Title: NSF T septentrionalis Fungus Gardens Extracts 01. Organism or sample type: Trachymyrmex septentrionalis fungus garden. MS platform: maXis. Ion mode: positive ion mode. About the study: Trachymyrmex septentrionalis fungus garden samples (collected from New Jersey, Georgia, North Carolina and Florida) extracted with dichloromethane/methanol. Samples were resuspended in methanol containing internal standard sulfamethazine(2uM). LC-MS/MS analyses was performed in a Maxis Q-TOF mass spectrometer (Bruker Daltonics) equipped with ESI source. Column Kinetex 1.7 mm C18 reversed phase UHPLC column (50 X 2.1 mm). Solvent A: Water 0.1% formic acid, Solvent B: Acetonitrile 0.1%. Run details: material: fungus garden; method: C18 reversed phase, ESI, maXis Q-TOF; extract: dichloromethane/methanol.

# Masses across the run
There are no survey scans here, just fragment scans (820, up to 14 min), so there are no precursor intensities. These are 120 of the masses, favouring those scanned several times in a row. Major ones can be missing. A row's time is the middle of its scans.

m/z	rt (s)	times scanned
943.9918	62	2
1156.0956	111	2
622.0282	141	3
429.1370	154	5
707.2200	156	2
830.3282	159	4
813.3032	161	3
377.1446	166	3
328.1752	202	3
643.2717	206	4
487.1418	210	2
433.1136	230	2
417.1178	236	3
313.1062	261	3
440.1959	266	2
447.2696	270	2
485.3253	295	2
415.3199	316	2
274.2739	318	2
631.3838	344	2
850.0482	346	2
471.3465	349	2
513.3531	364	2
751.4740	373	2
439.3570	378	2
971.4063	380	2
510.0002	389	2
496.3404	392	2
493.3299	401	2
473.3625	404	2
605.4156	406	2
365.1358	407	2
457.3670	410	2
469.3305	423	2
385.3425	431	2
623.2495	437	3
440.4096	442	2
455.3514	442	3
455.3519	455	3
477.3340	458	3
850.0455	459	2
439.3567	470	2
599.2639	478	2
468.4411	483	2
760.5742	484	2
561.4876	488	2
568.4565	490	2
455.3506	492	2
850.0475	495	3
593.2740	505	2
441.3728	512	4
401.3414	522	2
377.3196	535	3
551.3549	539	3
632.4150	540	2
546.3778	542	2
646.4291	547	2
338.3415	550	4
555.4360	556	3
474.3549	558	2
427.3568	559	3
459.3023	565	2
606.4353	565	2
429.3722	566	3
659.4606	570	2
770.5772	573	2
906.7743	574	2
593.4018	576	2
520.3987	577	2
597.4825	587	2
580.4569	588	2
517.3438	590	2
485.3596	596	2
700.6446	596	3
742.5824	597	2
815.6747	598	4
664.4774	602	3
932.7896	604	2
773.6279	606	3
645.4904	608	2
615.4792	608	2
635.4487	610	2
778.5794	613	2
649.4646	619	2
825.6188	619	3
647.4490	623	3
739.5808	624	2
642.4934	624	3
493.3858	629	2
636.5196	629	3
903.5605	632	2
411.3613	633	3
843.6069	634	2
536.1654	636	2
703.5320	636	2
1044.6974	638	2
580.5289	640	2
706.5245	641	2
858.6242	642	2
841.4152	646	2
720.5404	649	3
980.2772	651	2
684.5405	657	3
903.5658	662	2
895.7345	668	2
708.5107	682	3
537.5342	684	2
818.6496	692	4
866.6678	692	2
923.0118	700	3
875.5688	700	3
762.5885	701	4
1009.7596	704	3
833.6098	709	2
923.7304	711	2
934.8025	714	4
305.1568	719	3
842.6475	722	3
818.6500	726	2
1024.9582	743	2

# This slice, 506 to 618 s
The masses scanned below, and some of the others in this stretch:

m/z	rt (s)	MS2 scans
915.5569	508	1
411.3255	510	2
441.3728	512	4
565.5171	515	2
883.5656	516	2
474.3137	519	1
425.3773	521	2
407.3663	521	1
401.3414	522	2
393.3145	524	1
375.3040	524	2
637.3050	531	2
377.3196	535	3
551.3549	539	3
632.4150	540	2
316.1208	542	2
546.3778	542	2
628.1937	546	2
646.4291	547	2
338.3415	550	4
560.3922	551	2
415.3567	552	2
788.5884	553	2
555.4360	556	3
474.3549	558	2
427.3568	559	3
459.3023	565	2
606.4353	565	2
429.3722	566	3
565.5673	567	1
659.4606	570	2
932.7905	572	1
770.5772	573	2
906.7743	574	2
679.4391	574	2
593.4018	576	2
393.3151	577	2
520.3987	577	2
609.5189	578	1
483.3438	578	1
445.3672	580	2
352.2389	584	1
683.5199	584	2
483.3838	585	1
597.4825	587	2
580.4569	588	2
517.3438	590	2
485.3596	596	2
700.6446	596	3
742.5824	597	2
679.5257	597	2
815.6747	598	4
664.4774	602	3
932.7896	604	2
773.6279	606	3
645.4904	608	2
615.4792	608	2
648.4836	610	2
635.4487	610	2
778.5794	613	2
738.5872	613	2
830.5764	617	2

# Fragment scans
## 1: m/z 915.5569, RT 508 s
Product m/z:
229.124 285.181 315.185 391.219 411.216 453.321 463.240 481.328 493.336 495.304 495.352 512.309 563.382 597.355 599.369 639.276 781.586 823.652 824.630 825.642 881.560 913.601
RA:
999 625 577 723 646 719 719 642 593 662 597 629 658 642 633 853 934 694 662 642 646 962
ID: Tentative composition C48H81O16+. What was isolated is the M+2 isotope of that ion.

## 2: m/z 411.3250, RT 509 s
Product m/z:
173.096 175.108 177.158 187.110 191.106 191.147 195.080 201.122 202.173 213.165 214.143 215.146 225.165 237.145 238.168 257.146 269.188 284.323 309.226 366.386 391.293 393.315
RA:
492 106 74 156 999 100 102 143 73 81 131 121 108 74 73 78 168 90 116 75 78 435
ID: Ion formula C28H43O2+; adduct and structure open. Estimated probability 0.99. Likely class: Steroids and steroid derivatives.
Annotated peaks: m/z 393.315 C28H41O+ (H2O lost) | m/z 213.165 C16H21+ | m/z 195.080 C14H11O+ | m/z 191.106 C12H15O2+ | m/z 173.096 C12H13O+

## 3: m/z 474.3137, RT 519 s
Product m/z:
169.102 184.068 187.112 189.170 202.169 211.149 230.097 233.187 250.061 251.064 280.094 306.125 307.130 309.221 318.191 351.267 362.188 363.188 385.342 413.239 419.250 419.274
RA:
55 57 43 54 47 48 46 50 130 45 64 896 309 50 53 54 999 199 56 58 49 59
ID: Tentative composition C28H45NO3P+. Estimated probability 0.71. Likely class: Benzene and substituted derivatives. This scan alone may not settle the call.
Structure candidates for C28H44NO3P [M+H]+, most likely first: CC(C)(C)c1ccc(OP(N)(=O)Oc2ccc(C(C)(C)C)cc2C(C)(C)C)c(C(C)(C)C)c1 (in silico) (11%) | none of these (89%)
Annotated peaks: m/z 362.188 C20H29NO3P+ | m/z 306.125 C16H21NO3P+ | m/z 230.097 C17H12N+ | m/z 211.149 C16H19+

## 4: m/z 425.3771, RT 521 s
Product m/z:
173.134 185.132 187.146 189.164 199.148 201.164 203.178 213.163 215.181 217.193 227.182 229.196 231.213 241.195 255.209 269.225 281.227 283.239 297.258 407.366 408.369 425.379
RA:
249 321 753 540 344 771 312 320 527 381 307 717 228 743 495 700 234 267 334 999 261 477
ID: Ion formula C30H49O+; adduct and structure open. Estimated probability 1.00.
Annotated peaks: m/z 425.379 C30H49O+ precursor | m/z 407.366 C30H47+ (H2O lost) | m/z 297.258 C22H33+ | m/z 281.227 C21H29+ | m/z 269.225 C20H29+ | m/z 255.209 C19H27+ | m/z 241.195 C18H25+ | m/z 213.163 C16H21+ | m/z 201.164 C15H21+ | m/z 199.148 C15H19+ | m/z 189.164 C14H21+ | m/z 185.132 C14H17+

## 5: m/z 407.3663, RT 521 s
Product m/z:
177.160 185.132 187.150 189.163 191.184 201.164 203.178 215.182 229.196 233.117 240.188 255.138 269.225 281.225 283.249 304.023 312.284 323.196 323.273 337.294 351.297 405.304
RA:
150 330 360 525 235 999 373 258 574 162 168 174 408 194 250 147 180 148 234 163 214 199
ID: Tentative composition C30H47+.

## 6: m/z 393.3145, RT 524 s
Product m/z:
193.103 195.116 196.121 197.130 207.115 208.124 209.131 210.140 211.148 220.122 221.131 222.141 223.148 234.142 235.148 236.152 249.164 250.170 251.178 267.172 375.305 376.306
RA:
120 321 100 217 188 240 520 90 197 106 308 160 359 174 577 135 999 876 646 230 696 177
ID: Tentative composition C28H41O+. Estimated probability 0.86.
Annotated peaks: m/z 375.305 C28H39+ (H2O lost) | m/z 251.178 C19H23+ | m/z 250.170 C19H22+• | m/z 249.164 C19H21+ | m/z 235.148 C18H19+ | m/z 223.148 C17H19+ | m/z 222.141 C17H18+• | m/z 211.148 C16H19+ | m/z 209.131 C16H17+ | m/z 208.124 C16H16+•

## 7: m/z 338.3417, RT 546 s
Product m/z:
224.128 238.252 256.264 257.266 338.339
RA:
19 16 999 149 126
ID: C22H44NO+; most likely C22H43NO as [M+H]+. No structure assigned. Estimated probability 0.93.
Structure candidates for C22H43NO [M+H]+, most likely first: N-cyclohexylhexadecanamide, CCCCCCCCCCCCCCCC(=O)NC1CCCCC1 (34%) | none of these (66%)
Annotated peaks: m/z 338.339 C22H44NO+ precursor | m/z 256.264 C16H34NO+ (C6H10 lost)

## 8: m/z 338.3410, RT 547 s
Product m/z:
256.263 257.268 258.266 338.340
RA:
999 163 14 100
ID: Ion formula C22H44NO+; adduct and structure open. Estimated probability 0.99.
Structure candidates for C22H43NO [M+H]+, most likely first: N-cyclohexylhexadecanamide, CCCCCCCCCCCCCCCC(=O)NC1CCCCC1 (26%) | none of these (74%)
Annotated peaks: m/z 338.340 C22H44NO+ precursor | m/z 256.263 C16H34NO+ (C6H10 lost)

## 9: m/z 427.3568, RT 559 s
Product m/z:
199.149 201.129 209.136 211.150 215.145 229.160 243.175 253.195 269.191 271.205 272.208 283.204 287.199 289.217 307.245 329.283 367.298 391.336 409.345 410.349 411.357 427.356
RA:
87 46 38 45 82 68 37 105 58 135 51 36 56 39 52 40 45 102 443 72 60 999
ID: Ion formula C29H47O2+; adduct and structure open. Estimated probability 0.99. Likely class: Steroids and steroid derivatives.
Annotated peaks: m/z 427.356 C29H47O2+ precursor | m/z 409.345 C29H45O+ (H2O lost) | m/z 391.336 C29H43+ (2 H2O lost) | m/z 367.298 C26H39O+ (C3H8O lost) | m/z 329.283 C23H37O+ (C6H10O lost) | m/z 289.217 C19H29O2+ | m/z 287.199 C19H27O2+ | m/z 283.204 C20H27O+ | m/z 271.205 C19H27O+ | m/z 269.191 C19H25O+ | m/z 253.195 C19H25+ | m/z 243.175 C17H23O+

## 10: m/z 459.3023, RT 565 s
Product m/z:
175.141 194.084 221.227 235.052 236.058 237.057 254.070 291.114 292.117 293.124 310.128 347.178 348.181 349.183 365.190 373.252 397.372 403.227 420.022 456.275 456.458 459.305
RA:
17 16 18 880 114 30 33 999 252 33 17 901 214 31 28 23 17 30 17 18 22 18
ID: C28H44O3P+; most likely C28H43O3P as [M+H]+. No structure assigned. Estimated probability 0.90. Likely class: Benzene and substituted derivatives.
Structure candidates for C28H43O3P [M+H]+, most likely first: bis(2,4-ditert-butylphenyl) hydrogen phosphite, CC(C)(C)c1ccc(OP(O)Oc2ccc(C(C)(C)C)cc2C(C)(C)C)c(C(C)(C)C)c1 (49%) | bis(3,5-ditert-butylphenyl) hydrogen phosphite, CC(C)(C)c1cc(OP(O)Oc2cc(C(C)(C)C)cc(C(C)(C)C)c2)cc(C(C)(C)C)c1 (3%) | bis(3,4-ditert-butylphenyl) hydrogen phosphite, CC(C)(C)c1ccc(OP(O)Oc2ccc(C(C)(C)C)c(C(C)(C)C)c2)cc1C(C)(C)C (3%) | none of these (45%)
Annotated peaks: m/z 459.305 C28H44O3P+ precursor | m/z 347.178 C20H28O3P+ | m/z 291.114 C16H20O3P+ | m/z 235.052 C12H12O3P+

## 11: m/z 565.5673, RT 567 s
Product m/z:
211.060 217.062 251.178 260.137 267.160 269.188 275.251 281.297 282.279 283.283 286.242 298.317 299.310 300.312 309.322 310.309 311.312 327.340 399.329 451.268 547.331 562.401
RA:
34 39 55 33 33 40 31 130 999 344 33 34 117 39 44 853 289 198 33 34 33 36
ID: Likely N-[2-(hexadecanoylamino)ethyl]octadecanamide, CCCCCCCCCCCCCCCCCC(=O)NCCNC(=O)CCCCCCCCCCCCCCC or a close isomer (C36H72N2O2, [M+H]+). Estimated probability 0.74. Likely class: Fatty Acyls. This scan alone may not settle the call.
Annotated peaks: m/z 310.309 C20H40NO+ | m/z 282.279 C18H36NO+

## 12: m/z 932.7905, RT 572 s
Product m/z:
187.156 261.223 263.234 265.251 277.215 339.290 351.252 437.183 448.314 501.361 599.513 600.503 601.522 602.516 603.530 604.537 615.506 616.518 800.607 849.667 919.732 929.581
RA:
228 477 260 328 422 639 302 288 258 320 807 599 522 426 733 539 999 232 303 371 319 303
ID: Tentative composition C57H106NO8+. The call may need more than this one scan.

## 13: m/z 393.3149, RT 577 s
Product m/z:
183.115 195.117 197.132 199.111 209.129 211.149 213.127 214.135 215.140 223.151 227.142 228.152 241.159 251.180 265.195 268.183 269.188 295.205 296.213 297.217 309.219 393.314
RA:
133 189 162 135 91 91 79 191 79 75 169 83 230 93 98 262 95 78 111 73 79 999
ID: Tentative composition C28H41O+. Estimated probability 0.84.
Annotated peaks: m/z 393.314 C28H41O+ precursor | m/z 296.213 C21H28O+• | m/z 295.205 C21H27O+ (C7H14 lost) | m/z 268.183 C19H24O+• | m/z 265.195 C20H25+ | m/z 251.180 C19H23+ | m/z 241.159 C17H21O+ | m/z 227.142 C16H19O+ | m/z 214.135 C15H18O+• | m/z 213.127 C15H17O+ | m/z 211.149 C16H19+ | m/z 199.111 C14H15O+ | m/z 197.132 C15H17+ | m/z 195.117 C15H15+

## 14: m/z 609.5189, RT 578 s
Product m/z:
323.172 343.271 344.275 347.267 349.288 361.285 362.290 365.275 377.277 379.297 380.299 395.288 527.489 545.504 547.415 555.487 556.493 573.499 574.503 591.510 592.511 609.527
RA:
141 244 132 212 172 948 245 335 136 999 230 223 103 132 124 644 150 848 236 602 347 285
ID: Losses from the precursor: H2O to 591.510, 2 H2O to 573.499, 3 H2O to 555.487, CH2O2 + H2O to 545.504. No formula scored well. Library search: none.

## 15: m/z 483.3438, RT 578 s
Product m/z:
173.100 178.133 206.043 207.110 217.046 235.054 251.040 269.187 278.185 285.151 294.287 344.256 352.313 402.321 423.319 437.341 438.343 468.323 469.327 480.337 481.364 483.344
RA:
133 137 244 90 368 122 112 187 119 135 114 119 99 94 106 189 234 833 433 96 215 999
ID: Tentative composition C31H47O4+. This scan alone may not settle the call.

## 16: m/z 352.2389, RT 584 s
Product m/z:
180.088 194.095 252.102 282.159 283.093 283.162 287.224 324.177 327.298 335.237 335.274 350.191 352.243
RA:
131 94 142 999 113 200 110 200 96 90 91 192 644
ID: Tentative formulas, best first: C22H30N3O+, score 0.09. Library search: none.

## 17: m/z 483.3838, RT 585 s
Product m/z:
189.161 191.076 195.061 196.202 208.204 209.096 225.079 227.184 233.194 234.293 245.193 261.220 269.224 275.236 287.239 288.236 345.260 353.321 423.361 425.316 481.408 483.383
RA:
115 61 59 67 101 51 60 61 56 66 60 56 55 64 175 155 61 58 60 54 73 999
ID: Ion formula C32H51O3+; adduct and structure open. This scan alone may not settle the call.

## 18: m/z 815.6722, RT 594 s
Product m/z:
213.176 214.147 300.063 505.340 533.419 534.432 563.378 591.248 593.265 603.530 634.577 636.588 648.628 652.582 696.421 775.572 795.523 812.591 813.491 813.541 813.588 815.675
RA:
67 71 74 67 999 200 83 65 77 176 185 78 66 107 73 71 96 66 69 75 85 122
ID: Tentative composition C51H91O7+. This scan alone may not settle the call. Estimated probability 0.77.
Annotated peaks: m/z 815.675 C51H91O7+ precursor | m/z 533.419 C33H57O5+

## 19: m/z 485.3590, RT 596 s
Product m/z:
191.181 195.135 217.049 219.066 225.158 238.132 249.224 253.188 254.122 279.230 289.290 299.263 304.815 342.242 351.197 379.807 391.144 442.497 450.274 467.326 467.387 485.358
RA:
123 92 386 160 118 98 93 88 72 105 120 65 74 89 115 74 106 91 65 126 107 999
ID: Ion formula C29H50NaO4+; adduct and structure open. This ion alone may not settle the call.

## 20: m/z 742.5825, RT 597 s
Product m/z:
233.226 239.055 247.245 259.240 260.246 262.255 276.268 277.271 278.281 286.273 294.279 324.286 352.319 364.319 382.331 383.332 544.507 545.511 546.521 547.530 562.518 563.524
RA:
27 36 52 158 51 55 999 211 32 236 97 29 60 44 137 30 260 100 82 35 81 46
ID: Lipid HexCer 36:2;O3 (C42H79NO9, [M+H]+); chains and positions are not fixed. Estimated probability 0.95.
Annotated peaks: m/z 562.518 C36H68NO3+ | m/z 544.507 C36H66NO2+ | m/z 382.331 C23H44NO3+ | m/z 352.319 C22H42NO2+ | m/z 294.279 C19H36NO+ | m/z 286.273 C17H36NO2+ | m/z 276.268 C19H34N+

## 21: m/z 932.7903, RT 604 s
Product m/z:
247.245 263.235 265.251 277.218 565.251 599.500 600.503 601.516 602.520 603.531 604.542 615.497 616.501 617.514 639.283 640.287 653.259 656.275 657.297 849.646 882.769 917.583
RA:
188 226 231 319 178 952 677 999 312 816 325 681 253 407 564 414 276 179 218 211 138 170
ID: Tentative composition C57H106NO8+.

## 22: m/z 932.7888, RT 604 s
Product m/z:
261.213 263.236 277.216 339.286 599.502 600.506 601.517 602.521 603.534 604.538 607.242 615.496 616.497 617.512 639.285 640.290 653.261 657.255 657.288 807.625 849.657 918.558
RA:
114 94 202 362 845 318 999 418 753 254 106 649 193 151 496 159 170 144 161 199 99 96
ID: Tentative composition C57H106NO8+.
Annotated peaks: m/z 617.512 C39H69O5+ | m/z 615.496 C39H67O5+ | m/z 603.534 C39H71O4+ | m/z 601.517 C39H69O4+ | m/z 599.502 C39H67O4+ | m/z 277.216 C18H29O2+ | m/z 263.236 C18H31O+

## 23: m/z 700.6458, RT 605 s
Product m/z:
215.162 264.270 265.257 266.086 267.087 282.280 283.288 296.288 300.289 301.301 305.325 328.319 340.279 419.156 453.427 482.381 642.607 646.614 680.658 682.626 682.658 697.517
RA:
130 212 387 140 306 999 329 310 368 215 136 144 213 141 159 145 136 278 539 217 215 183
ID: Tentative composition C42H86NO6+.

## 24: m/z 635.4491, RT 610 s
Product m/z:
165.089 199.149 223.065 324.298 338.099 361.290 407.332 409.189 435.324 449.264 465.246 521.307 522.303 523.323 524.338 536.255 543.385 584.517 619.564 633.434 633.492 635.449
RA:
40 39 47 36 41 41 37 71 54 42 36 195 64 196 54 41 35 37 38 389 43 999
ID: Tentative composition C35H64NaO8+. This ion alone may not settle the call.

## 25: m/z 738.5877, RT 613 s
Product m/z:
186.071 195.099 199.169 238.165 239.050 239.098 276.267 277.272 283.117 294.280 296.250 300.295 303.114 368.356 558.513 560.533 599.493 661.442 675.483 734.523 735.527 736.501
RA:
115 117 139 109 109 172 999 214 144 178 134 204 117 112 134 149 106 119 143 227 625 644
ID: Tentative composition C43H80NO8+.

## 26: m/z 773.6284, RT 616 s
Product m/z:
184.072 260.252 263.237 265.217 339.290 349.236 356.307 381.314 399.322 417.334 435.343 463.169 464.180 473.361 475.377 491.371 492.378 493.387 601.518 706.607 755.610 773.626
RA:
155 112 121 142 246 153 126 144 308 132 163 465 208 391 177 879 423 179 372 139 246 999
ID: Tentative composition C48H85O7+.

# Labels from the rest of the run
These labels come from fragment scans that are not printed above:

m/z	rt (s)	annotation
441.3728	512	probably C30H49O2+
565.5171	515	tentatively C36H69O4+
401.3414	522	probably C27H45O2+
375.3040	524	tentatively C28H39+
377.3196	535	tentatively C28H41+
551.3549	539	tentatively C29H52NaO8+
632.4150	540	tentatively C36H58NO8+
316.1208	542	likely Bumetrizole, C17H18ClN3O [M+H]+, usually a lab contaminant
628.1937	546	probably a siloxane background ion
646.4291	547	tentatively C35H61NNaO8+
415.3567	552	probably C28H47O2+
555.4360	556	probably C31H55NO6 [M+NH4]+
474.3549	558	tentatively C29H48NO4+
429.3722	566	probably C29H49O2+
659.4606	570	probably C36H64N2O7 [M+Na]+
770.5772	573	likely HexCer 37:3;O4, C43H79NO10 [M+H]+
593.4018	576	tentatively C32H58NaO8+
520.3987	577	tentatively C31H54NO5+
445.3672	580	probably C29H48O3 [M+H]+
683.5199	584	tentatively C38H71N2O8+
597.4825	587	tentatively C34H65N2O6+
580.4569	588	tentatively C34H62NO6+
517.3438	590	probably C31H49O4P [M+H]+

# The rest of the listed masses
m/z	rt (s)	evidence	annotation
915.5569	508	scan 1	perhaps an isotope peak of C48H81O16+
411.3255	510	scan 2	C28H43O2+
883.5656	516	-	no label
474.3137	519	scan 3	tentatively C28H45NO3P+
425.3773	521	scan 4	C30H49O+
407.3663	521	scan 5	tentatively C30H47+
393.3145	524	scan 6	tentatively C28H41O+
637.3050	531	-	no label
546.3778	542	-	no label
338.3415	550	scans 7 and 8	probably C22H43NO [M+H]+
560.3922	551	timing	probably [M+Na]+ of the molecule that gives 555.4360 (C31H55NO6)
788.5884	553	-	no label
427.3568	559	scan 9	C29H47O2+
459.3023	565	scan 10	probably C28H43O3P [M+H]+
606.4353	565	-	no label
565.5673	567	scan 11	likely N-[2-(hexadecanoylamino)ethyl]octadecanamide or an isomer, C36H72N2O2 [M+H]+, usually a lab contaminant
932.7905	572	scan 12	tentatively C57H106NO8+
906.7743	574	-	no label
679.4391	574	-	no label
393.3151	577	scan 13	tentatively C28H41O+
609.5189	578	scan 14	no label
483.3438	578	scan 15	tentatively C31H47O4+
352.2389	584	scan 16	no label
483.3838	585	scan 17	probably C32H51O3+
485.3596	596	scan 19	probably C29H50NaO4+
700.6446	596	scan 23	tentatively C42H86NO6+
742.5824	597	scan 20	HexCer 36:2;O3, C42H79NO9 [M+H]+
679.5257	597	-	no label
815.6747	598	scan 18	tentatively C51H91O7+
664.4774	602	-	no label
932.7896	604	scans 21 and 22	tentatively C57H106NO8+
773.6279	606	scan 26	tentatively C48H85O7+
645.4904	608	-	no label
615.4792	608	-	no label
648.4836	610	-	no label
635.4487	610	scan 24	tentatively C35H64NaO8+
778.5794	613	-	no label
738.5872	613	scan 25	tentatively C43H80NO8+
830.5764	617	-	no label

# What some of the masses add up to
- At 556 s, 2 masses probably come from one molecule, C31H55NO6: 555.4360 [M+NH4]+ and 560.3922 [M+Na]+.